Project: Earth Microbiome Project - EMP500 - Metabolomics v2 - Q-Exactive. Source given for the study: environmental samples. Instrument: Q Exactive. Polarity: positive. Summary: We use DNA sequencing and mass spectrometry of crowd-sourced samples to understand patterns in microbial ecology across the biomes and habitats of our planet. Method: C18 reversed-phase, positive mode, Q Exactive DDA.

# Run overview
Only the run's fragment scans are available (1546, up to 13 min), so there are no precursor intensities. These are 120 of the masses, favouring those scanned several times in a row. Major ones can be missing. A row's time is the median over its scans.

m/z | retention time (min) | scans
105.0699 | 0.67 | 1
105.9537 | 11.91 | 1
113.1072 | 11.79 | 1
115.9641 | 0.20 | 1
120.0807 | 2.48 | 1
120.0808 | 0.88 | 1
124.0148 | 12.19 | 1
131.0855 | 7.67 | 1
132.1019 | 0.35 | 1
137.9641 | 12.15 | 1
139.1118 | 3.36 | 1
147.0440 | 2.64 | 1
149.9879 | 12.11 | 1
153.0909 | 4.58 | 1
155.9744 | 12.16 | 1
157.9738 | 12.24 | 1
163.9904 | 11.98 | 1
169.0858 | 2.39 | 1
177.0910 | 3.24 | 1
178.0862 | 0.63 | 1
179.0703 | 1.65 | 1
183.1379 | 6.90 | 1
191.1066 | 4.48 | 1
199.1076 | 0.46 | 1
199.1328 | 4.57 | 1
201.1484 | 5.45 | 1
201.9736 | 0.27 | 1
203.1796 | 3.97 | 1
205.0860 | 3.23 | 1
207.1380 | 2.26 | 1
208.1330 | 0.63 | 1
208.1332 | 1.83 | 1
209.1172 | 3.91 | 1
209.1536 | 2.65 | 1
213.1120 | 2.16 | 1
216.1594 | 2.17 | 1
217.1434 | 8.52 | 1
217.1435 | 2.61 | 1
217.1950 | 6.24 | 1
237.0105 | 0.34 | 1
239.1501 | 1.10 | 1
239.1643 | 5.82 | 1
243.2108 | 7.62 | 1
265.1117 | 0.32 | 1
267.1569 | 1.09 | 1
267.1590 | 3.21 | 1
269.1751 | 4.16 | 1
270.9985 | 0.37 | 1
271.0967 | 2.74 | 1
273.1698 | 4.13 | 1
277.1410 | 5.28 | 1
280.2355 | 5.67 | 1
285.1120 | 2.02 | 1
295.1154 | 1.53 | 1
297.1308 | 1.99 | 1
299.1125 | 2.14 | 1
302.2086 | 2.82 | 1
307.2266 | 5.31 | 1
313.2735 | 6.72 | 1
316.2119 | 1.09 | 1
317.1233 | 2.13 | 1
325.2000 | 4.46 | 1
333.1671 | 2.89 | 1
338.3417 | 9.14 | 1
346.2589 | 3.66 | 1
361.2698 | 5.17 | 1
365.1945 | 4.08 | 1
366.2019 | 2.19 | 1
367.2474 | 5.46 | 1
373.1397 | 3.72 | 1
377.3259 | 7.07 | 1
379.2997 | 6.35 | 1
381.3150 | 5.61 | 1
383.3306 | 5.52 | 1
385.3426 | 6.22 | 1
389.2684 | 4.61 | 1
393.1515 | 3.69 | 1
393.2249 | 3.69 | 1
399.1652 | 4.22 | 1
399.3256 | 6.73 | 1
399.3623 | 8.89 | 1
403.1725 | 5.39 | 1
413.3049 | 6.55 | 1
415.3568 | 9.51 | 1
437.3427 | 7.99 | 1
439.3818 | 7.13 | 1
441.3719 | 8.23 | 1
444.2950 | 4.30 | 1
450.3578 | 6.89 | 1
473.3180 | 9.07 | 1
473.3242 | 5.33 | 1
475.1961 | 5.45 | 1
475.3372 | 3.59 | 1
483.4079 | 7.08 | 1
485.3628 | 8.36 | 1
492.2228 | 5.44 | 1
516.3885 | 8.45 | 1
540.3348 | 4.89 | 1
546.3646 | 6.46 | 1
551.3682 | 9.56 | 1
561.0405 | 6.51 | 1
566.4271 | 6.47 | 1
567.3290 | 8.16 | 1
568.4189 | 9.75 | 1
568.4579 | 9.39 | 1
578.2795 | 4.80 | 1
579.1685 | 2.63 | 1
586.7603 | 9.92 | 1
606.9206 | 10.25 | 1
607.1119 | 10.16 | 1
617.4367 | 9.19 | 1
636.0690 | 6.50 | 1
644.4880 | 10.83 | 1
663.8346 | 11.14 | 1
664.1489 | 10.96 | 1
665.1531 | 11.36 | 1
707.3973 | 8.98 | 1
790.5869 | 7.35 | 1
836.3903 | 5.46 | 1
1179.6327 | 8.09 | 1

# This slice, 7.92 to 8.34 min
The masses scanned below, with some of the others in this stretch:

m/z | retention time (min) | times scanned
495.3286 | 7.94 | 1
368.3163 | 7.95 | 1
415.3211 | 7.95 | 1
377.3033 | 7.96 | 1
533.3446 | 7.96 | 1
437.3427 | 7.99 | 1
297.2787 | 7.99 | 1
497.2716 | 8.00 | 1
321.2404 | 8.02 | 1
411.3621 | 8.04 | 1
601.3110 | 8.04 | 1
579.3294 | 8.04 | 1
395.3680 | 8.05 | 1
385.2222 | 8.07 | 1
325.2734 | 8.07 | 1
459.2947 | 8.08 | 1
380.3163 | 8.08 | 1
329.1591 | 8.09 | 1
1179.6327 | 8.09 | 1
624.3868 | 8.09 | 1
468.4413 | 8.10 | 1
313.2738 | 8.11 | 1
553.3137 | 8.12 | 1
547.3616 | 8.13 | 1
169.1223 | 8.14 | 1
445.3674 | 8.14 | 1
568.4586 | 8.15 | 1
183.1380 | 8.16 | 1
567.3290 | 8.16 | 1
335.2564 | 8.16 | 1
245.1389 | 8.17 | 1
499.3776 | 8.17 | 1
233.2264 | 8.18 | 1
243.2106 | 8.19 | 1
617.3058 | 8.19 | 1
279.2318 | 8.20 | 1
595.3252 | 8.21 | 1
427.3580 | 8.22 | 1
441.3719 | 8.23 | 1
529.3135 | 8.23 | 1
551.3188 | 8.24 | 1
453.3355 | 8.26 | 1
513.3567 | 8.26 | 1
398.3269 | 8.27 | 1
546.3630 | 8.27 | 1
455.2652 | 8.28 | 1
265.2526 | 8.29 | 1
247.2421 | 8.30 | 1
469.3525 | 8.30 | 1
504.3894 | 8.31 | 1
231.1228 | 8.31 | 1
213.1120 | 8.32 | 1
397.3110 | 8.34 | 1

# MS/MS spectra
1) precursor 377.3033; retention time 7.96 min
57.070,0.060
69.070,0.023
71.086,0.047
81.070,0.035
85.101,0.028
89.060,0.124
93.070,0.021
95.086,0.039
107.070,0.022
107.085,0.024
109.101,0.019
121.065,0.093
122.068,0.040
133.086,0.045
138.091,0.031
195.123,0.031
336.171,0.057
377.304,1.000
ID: Fragments with one fitting formula: 138.091 C8H12NO+, 133.086 C6H13O3+, 121.065 C8H9O+, 109.101 C8H13+, 107.085 C8H11+, 107.070 C4H11O3+, 95.086 C7H11+, 93.070 C7H9+, 89.060 C4H9O2+, 85.101 C6H13+, 81.070 C6H9+, 71.086 C5H11+, 69.070 C5H9+, 57.070 C4H9+.

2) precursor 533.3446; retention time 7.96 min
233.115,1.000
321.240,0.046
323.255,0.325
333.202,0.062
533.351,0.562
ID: No confident match or formula.

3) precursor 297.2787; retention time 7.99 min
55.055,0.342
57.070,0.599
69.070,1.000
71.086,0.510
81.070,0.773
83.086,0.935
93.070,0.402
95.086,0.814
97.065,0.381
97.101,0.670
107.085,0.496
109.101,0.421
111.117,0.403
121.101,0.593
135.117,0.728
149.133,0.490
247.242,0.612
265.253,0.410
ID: Tentatively the lipid FA 18:1 methyl ester (C19H36O2, [M+H]+).
Peak formulas, by exact mass:
55.055: C4H7+
57.070: C4H9+
69.070: C5H9+
71.086: C5H11+
81.070: C6H9+
83.086: C6H11+
93.070: C7H9+
95.086: C7H11+
97.065: C6H9O+
97.101: C7H13+
107.085: C8H11+
109.101: C8H13+ (C11H24O2 lost)
111.117: C8H15+ (C11H22O2 lost)
135.117: C10H15+
149.133: C11H17+
247.242: C18H31+
265.253: C18H33O+ (CH4O lost)

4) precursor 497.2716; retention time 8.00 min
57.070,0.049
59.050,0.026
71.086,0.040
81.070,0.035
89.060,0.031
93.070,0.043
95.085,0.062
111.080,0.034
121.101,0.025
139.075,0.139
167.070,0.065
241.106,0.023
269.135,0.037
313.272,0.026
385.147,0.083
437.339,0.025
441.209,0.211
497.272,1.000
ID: Best ion formula, uncertain: C24H42NaO9+.
Peak formulas, by exact mass:
57.070: C4H9+
59.050: C3H7O+
71.086: C5H11+
81.070: C6H9+
89.060: C4H9O2+
93.070: C7H9+
95.085: C7H11+
111.080: C7H11O+
139.075: C8H11O2+
167.070: C9H11O3+
269.135: C12H22NaO5+
385.147: C16H26NaO9+ (C8H16 lost)
441.209: C20H34NaO9+ (C4H8 lost)
497.272: precursor

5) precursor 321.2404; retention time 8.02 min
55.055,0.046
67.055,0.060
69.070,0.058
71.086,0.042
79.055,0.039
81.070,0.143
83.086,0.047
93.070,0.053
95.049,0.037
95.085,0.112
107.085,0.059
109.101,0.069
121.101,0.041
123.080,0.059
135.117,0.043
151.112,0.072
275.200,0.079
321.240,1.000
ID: Best ion formula, uncertain: C20H33O3+.
Peak formulas, by exact mass:
55.055: C4H7+
67.055: C5H7+
69.070: C5H9+
71.086: C5H11+
79.055: C6H7+
81.070: C6H9+
83.086: C6H11+
93.070: C7H9+
95.049: C6H7O+
95.085: C7H11+
107.085: C8H11+
109.101: C8H13+
123.080: C8H11O+ (C12H22O2 lost)
135.117: C10H15+ (C10H18O3 lost)
151.112: C10H15O+ (C10H18O2 lost)
275.200: C18H27O2+ (C2H6O lost)
321.240: precursor

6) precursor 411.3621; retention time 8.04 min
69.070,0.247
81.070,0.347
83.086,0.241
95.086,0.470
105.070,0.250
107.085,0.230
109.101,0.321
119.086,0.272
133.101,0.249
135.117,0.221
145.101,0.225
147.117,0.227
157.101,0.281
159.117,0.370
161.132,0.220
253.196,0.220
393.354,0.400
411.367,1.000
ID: Fragments with one fitting formula: 161.132 C12H17+, 157.101 C12H13+, 147.117 C11H15+, 145.101 C11H13+, 135.117 C10H15+, 133.101 C10H13+, 119.086 C9H11+, 109.101 C8H13+, 107.085 C8H11+, 105.070 C8H9+, 95.086 C7H11+, 83.086 C6H11+, 81.070 C6H9+, 69.070 C5H9+.

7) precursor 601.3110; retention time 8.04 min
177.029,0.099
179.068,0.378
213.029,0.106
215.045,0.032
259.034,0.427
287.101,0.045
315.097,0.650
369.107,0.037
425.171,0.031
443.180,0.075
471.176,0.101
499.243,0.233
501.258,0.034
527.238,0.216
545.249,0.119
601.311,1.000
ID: C28H51NaO10P+; most likely C28H51O10P as [M+Na]+. No structure assigned.
Peak formulas, by exact mass:
177.029: C4H11NaO4P+
179.068: C8H12NaO3+
213.029: C7H11NaO4P+
215.045: C7H13NaO4P+
259.034: C8H13NaO6P+
287.101: C11H21NaO5P+
315.097: C12H21NaO6P+
369.107: C15H23NaO7P+
425.171: C19H31NaO7P+ (C9H20O3 lost)
443.180: C19H33NaO8P+ (C9H18O2 lost)
471.176: C20H33NaO9P+ (C8H18O lost)
499.243: C23H41NaO8P+ (C5H10O2 lost)
501.258: C23H43NaO8P+ (C5H8O2 lost)
527.238: C24H41NaO9P+ (C4H10O lost)
545.249: C24H43NaO10P+ (C4H8 lost)
601.311: precursor

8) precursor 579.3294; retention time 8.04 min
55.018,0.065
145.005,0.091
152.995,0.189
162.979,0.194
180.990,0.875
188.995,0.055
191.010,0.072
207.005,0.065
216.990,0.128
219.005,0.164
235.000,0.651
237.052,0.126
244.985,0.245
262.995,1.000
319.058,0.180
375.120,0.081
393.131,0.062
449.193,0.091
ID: Appears at about the same time as scan 7, and together they fit one molecule, C28H51O10P, as [M+Na]+ there and [M+H]+ here. That would make the ion C28H52O10P+.
Peak formulas, by exact mass:
55.018: C3H3O+
145.005: C5H6O3P+
152.995: C3H6O5P+
162.979: C4H4O5P+
180.990: C4H6O6P+
188.995: C6H6O5P+
191.010: C6H8O5P+
207.005: C6H8O6P+
216.990: C7H6O6P+
219.005: C7H8O6P+
235.000: C7H8O7P+
237.052: C8H14O6P+
244.985: C8H6O7P+
262.995: C8H8O8P+
393.131: C16H26O9P+ (C12H26O lost)
449.193: C20H34O9P+ (C8H18O lost)

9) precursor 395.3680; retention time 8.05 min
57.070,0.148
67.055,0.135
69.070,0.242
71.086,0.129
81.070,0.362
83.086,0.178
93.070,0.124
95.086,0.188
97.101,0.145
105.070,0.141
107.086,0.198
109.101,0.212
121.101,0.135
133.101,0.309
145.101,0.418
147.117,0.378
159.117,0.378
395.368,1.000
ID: C29H47+; most likely C29H50O2 as [M+H-2H2O]+. No structure assigned.
Peak formulas, by exact mass:
57.070: C4H9+
67.055: C5H7+
69.070: C5H9+
71.086: C5H11+
81.070: C6H9+
83.086: C6H11+
93.070: C7H9+
95.086: C7H11+
97.101: C7H13+
105.070: C8H9+
107.086: C8H11+
109.101: C8H13+
133.101: C10H13+
145.101: C11H13+
147.117: C11H15+
159.117: C12H15+
395.368: precursor

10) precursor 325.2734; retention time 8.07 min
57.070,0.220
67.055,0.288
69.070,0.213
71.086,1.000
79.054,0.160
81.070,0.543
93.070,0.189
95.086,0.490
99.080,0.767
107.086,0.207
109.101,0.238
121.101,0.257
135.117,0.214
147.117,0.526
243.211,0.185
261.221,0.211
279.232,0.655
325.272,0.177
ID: C20H37O3+; most likely C20H36O3 as [M+H]+. No structure assigned. Class: Fatty Acyls.
Peak formulas, by exact mass:
57.070: C4H9+
67.055: C5H7+
69.070: C5H9+
71.086: C5H11+
79.054: C6H7+
81.070: C6H9+
93.070: C7H9+
95.086: C7H11+
99.080: C6H11O+
107.086: C8H11+
109.101: C8H13+
135.117: C10H15+ (C10H22O3 lost)
147.117: C11H15+
243.211: C18H27+
261.221: C18H29O+
279.232: C18H31O2+ (C2H6O lost)
325.272: precursor

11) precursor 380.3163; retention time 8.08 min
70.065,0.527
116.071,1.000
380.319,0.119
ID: Tentatively the lipid FA 18:2 amide of valine (C23H41NO3, [M+H]+).
Peak formulas, by exact mass:
70.065: C4H8N+
116.071: C5H10NO2+
380.319: precursor

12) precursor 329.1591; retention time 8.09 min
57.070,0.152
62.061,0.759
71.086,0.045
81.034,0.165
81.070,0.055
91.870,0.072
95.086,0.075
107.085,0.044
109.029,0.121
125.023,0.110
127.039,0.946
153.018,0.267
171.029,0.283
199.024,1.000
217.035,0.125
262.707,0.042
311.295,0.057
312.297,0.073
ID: C16H25O7+; most likely C16H24O7 as [M+H]+. No structure assigned.
Peak formulas, by exact mass:
57.070: C4H9+
71.086: C5H11+
81.034: C5H5O+
81.070: C6H9+
95.086: C7H11+
107.085: C8H11+
109.029: C6H5O2+
125.023: C6H5O3+
127.039: C6H7O3+
153.018: C7H5O4+ (C9H20O3 lost)
171.029: C7H7O5+ (C9H18O2 lost)
199.024: C8H7O6+ (C8H18O lost)
217.035: C8H9O7+ (C8H16 lost)

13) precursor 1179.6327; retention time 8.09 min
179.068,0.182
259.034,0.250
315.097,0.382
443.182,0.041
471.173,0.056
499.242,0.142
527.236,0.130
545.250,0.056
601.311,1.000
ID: Elutes with scan 7, and together they fit one molecule, C28H51O10P, as [M+Na]+ there and [2M+Na]+ here. The ion is then C56H102NaO20P2+.

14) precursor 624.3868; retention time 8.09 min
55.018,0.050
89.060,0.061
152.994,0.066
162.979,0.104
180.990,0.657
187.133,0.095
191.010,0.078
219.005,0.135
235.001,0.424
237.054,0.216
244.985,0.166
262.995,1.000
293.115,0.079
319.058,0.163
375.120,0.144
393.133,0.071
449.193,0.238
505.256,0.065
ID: Best ion formula, uncertain: C30H59NO10P+.
Peak formulas, by exact mass:
55.018: C3H3O+
89.060: C4H9O2+
152.994: C3H6O5P+
162.979: C4H4O5P+
180.990: C4H6O6P+
187.133: C10H19O3+
191.010: C6H8O5P+
219.005: C7H8O6P+
235.001: C7H8O7P+
237.054: C15H9O3+
244.985: C8H6O7P+
262.995: C8H8O8P+
293.115: C12H22O6P+
319.058: C12H16O8P+

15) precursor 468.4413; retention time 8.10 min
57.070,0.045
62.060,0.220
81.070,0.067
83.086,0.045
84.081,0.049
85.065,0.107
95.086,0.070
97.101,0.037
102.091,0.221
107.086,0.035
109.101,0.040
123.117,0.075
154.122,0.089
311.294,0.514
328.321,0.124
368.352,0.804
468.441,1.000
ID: Likely CCCCCCCCCCCCCCCCCC(=O)OCCN1C(C)(C)CC(O)CC1(C)C or a close isomer (C29H57NO3, [M+H]+).
Peak formulas, by exact mass:
57.070: C4H9+
62.060: C2H8NO+
81.070: C6H9+
83.086: C6H11+
84.081: C5H10N+
85.065: C5H9O+
95.086: C7H11+
97.101: C7H13+
102.091: C5H12NO+
107.086: C8H11+
109.101: C8H13+
123.117: C9H15+
154.122: C9H16NO+
311.294: C20H39O2+ (C9H19NO lost)
328.321: C20H42NO2+ (C9H16O lost)
368.352: C23H46NO2+ (C6H12O lost)
468.441: precursor

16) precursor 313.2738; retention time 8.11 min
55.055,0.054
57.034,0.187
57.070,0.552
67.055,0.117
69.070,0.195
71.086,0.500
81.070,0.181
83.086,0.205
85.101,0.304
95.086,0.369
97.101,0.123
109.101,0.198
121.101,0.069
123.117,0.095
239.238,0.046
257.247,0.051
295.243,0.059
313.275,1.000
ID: Likely the lipid MG 16:0 (C19H38O4, [M+H-H2O]+).
Peak formulas, by exact mass:
55.055: C4H7+
57.034: C3H5O+
57.070: C4H9+
67.055: C5H7+
69.070: C5H9+
71.086: C5H11+
81.070: C6H9+
83.086: C6H11+
85.101: C6H13+
95.086: C7H11+
97.101: C7H13+
109.101: C8H13+
123.117: C9H15+ (C10H22O3 lost)
239.238: C16H31O+ (C3H6O2 lost)
257.247: C16H33O2+ (C3H4O lost)
313.275: precursor

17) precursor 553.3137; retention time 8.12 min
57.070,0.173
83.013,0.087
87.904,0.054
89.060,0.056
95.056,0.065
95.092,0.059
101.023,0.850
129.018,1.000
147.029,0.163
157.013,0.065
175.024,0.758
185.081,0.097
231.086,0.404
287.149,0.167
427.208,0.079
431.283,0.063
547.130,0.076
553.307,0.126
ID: Best ion formula, uncertain: C31H46NaO7+. This ion alone may not settle the call.
Peak formulas, by exact mass:
57.070: C4H9+
83.013: C4H3O2+
101.023: C4H5O3+
129.018: C5H5O4+
147.029: C5H7O5+
157.013: C6H5O5+
175.024: C6H7O6+
185.081: C9H13O4+
231.086: C10H15O6+
287.149: C14H23O6+
427.208: C23H32NaO6+ (C8H14O lost)

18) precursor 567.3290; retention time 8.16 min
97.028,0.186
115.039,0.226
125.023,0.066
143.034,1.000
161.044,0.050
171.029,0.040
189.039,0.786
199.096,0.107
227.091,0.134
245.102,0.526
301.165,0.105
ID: Best ion formula, uncertain: C32H48NaO7+. This ion alone may not settle the call.
Peak formulas, by exact mass:
97.028: C5H5O2+
115.039: C5H7O3+
125.023: C6H5O3+
143.034: C6H7O4+
161.044: C6H9O5+
171.029: C7H7O5+
189.039: C7H9O6+
199.096: C10H15O4+
227.091: C11H15O5+
245.102: C11H17O6+
301.165: C15H25O6+

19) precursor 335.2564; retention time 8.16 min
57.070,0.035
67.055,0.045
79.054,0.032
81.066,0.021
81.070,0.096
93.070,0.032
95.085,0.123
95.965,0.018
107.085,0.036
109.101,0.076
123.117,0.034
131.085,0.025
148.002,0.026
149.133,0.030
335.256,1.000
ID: C19H36NaO3+; most likely C19H36O3 as [M+Na]+. No structure assigned. This ion alone may not settle the call.
Peak formulas, by exact mass:
57.070: C4H9+
67.055: C5H7+
79.054: C6H7+
81.070: C6H9+
93.070: C7H9+
95.085: C7H11+
107.085: C8H11+
109.101: C8H13+
123.117: C9H15+
131.085: C10H11+
149.133: C11H17+
335.256: precursor

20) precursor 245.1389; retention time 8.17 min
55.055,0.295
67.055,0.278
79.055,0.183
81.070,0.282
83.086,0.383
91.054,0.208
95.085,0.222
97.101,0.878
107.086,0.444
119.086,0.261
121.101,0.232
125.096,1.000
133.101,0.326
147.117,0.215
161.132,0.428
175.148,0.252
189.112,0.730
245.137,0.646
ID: Mass differences fit C6H10O5 to 83.086. Formula candidates: C12H21O5+, score 0.54. Top candidate: [M+H]+ of C12H20O5. Assuming C12H21O5+: assigned ions: 189.112 C9H17O4+, 147.117 C11H15+, 133.101 C10H13+, 125.096 C8H13O+, 119.086 C9H11+, 107.086 C8H11+, 97.101 C7H13+, 95.085 C7H11+, 91.054 C7H7+, 83.086 C6H11+, 81.070 C6H9+, 79.055 C6H7+, 67.055 C5H7+, 55.055 C4H7+. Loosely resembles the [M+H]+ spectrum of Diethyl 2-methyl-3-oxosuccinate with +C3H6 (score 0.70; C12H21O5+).

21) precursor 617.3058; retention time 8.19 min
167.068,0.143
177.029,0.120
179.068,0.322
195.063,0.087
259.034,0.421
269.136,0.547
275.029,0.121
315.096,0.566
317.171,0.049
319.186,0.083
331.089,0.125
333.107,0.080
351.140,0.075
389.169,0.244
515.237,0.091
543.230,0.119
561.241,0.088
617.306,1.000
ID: Not annotated.

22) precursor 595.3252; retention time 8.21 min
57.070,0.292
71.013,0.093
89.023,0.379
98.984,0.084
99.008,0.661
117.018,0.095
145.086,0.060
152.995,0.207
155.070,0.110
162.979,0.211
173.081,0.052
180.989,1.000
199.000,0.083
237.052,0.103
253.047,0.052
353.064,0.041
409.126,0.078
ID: Best ion formula, uncertain: C28H52O11P+.
Peak formulas, by exact mass:
57.070: C4H9+
71.013: C3H3O2+
89.023: C3H5O3+
98.984: H4O4P+
99.008: C4H3O3+
117.018: C4H5O4+
145.086: C7H13O3+
152.995: C3H6O5P+
155.070: C8H11O3+
162.979: C4H4O5P+
173.081: C8H13O4+
180.989: C4H6O6P+
199.000: C4H8O7P+
237.052: C8H14O6P+
253.047: C8H14O7P+
353.064: C12H18O10P+
409.126: C16H26O10P+ (C12H26O lost)

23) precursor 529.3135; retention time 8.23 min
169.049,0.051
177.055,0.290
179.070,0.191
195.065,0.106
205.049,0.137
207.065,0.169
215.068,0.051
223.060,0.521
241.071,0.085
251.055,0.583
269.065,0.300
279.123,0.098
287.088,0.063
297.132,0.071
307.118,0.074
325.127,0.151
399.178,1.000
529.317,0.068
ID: Best ion formula, uncertain: C29H46NaO7+. This ion alone may not settle the call.
Peak formulas, by exact mass:
169.049: C8H9O4+
177.055: C10H9O3+
179.070: C10H11O3+
195.065: C10H11O4+
205.049: C11H9O4+
207.065: C11H11O4+
215.068: C11H12NaO3+
223.060: C11H11O5+
241.071: C11H13O6+
251.055: C12H11O6+
269.065: C12H13O7+
279.123: C15H19O5+
297.132: C15H21O6+
307.118: C16H19O6+
325.127: C16H21O7+
399.178: C21H28NaO6+ (C8H18O lost)
529.317: precursor

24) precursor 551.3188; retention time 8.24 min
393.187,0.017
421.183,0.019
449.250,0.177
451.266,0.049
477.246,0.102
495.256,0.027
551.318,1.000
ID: C28H48NaO9+; most likely C28H48O9 as [M+Na]+. No structure assigned. This ion alone may not settle the call.
Peak formulas, by exact mass:
393.187: C19H30NaO7+ (C9H18O2 lost)
421.183: C20H30NaO8+ (C8H18O lost)
449.250: C23H38NaO7+ (C5H10O2 lost)
451.266: C23H40NaO7+ (C5H8O2 lost)
477.246: C24H38NaO8+ (C4H10O lost)
495.256: C24H40NaO9+ (C4H8 lost)
551.318: precursor

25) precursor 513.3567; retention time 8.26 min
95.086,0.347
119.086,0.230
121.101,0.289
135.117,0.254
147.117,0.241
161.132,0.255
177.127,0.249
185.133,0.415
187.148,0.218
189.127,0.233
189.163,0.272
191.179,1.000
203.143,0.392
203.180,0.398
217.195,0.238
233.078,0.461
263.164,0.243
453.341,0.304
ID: Best ion formula, uncertain: C30H50NaO5+. This scan alone may not settle the call.
Peak formulas, by exact mass:
95.086: C7H11+
119.086: C9H11+
135.117: C10H15+
147.117: C11H15+
161.132: C12H17+
177.127: C12H17O+
185.133: C14H17+
187.148: C14H19+
189.127: C13H17O+
189.163: C14H21+
191.179: C14H23+
203.143: C14H19O+
203.180: C15H23+
217.195: C16H25+
233.078: C11H14NaO4+
263.164: C16H23O3+

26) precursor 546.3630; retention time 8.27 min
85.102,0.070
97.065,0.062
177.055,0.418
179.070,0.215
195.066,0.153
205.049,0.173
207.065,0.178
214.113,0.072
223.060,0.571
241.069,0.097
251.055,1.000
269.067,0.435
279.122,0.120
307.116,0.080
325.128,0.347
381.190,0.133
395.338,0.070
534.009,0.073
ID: Comes out with scan 24, and the two masses fit one molecule, C28H48O9, as [M+Na]+ there and [M+NH4]+ here. The ion is then C28H52NO9+.
Peak formulas, by exact mass:
85.102: C6H13+
97.065: C6H9O+
177.055: C10H9O3+
179.070: C10H11O3+
195.066: C10H11O4+
205.049: C11H9O4+
207.065: C11H11O4+
223.060: C11H11O5+
251.055: C12H11O6+
279.122: C15H19O5+

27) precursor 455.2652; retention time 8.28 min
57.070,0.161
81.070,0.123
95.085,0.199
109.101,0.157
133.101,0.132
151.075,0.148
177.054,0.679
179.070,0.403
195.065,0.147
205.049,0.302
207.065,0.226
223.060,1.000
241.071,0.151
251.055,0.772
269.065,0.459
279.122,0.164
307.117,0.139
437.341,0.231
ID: Best ion formula, uncertain: C24H39O8+.
Peak formulas, by exact mass:
57.070: C4H9+
81.070: C6H9+
95.085: C7H11+
109.101: C8H13+
133.101: C10H13+
151.075: C9H11O2+
177.054: C10H9O3+
179.070: C10H11O3+
195.065: C10H11O4+
205.049: C11H9O4+
207.065: C11H11O4+
223.060: C11H11O5+
241.071: C11H13O6+
269.065: C12H13O7+ (C12H26O lost)
279.122: C15H19O5+ (C9H20O3 lost)

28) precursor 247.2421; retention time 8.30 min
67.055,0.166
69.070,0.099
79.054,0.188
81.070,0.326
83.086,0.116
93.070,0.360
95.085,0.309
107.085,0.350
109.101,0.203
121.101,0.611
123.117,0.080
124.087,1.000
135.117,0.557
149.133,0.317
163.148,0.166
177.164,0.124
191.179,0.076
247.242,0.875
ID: The ion is C18H31+.
Peak formulas, by exact mass:
67.055: C5H7+ (C13H24 lost)
69.070: C5H9+ (C13H22 lost)
79.054: C6H7+ (C12H24 lost)
81.070: C6H9+ (C12H22 lost)
83.086: C6H11+ (C12H20 lost)
93.070: C7H9+ (C11H22 lost)
95.085: C7H11+ (C11H20 lost)
107.085: C8H11+ (C10H20 lost)
109.101: C8H13+ (C10H18 lost)
123.117: C9H15+ (C9H16 lost)
135.117: C10H15+ (C8H16 lost)
149.133: C11H17+ (C7H14 lost)
163.148: C12H19+ (C6H12 lost)
177.164: C13H21+ (C5H10 lost)
191.179: C14H23+ (C4H8 lost)
247.242: precursor

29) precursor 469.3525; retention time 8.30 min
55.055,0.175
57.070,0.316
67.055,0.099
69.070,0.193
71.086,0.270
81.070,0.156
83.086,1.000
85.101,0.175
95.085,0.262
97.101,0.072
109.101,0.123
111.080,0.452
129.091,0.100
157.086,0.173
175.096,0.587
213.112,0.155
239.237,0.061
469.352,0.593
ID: Best ion formula, uncertain: C27H49O6+.
Peak formulas, by exact mass:
55.055: C4H7+
57.070: C4H9+
67.055: C5H7+
69.070: C5H9+
71.086: C5H11+
81.070: C6H9+
83.086: C6H11+
85.101: C6H13+
95.085: C7H11+
97.101: C7H13+
109.101: C8H13+
111.080: C7H11O+
129.091: C7H13O2+
157.086: C8H13O3+
175.096: C8H15O4+
213.112: C11H17O4+
239.237: C16H31O+
469.352: precursor

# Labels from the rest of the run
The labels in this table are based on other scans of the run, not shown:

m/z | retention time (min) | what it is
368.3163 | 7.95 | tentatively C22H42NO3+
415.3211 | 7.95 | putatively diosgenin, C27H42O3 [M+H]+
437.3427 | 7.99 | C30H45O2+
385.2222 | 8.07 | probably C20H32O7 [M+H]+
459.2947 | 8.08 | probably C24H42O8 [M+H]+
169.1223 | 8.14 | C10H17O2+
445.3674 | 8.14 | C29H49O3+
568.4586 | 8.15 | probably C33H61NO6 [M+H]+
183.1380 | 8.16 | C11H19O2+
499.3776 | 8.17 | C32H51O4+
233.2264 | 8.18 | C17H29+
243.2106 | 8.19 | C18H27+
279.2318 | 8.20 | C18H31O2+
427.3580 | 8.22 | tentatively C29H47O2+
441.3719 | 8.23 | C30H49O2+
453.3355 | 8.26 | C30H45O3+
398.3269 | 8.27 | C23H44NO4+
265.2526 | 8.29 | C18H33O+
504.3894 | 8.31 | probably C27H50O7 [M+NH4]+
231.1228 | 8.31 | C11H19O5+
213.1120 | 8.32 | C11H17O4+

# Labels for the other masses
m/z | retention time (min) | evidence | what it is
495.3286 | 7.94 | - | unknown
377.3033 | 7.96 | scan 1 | unknown
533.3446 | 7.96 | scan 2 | unknown
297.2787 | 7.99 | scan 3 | tentatively FA 18:1 methyl ester, C19H36O2 [M+H]+
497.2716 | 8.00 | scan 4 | tentatively C24H42NaO9+
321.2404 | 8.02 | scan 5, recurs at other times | tentatively C20H33O3+ (perhaps background, or a peak's tail)
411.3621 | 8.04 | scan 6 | unknown
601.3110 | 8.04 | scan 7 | probably C28H51O10P [M+Na]+
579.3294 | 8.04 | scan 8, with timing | probably [M+H]+ of the molecule that gives 601.3110 (C28H51O10P)
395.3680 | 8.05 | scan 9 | probably C29H50O2 [M+H-2H2O]+
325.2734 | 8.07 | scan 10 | probably C20H36O3 [M+H]+
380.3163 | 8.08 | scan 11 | tentatively FA 18:2 amide of valine, C23H41NO3 [M+H]+
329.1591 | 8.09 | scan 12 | probably C16H24O7 [M+H]+
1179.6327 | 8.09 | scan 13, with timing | probably [2M+Na]+ of the molecule that gives 601.3110 (C28H51O10P)
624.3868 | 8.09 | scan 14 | tentatively C30H59NO10P+
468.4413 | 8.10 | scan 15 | likely CCCCCCCCCCCCCCCCCC(=O)OCCN1C(C)(C)CC(O)CC1(C)C or an isomer, C29H57NO3 [M+H]+, usually a lab contaminant
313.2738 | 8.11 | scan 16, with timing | likely MG 16:0, C19H38O4 [M+H-H2O]+, though it may just be [M+H]+ of the molecule that gives 335.2564 (C19H36O3)
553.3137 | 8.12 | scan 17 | tentatively C31H46NaO7+
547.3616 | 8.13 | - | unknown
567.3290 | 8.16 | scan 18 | tentatively C32H48NaO7+
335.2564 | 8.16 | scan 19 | probably C19H36O3 [M+Na]+
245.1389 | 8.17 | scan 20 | unknown
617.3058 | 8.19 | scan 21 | unknown
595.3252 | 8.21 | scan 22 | tentatively C28H52O11P+
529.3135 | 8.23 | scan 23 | tentatively C29H46NaO7+
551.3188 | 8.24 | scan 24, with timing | probably [M+Na]+ of the molecule that gives 546.3630 (C28H48O9)
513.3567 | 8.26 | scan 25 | tentatively C30H50NaO5+
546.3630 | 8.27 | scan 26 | probably C28H48O9 [M+NH4]+
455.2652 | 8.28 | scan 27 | tentatively C24H39O8+
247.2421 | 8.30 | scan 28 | C18H31+
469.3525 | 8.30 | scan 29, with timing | probably [M+H-H2O]+ of the molecule that gives 504.3894 (C27H50O7)
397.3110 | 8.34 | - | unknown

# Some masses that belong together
- At 8.04 min, 3 masses probably come from one molecule, C28H51O10P: 601.3110 [M+Na]+, 579.3294 [M+H]+ and 1179.6327 [2M+Na]+.
- At 8.27 min, 2 masses probably come from one molecule, C28H48O9: 546.3630 [M+NH4]+ and 551.3188 [M+Na]+.
- At 8.31 min, 2 masses probably come from one molecule, C27H50O7: 504.3894 [M+NH4]+ and 469.3525 [M+H-H2O]+.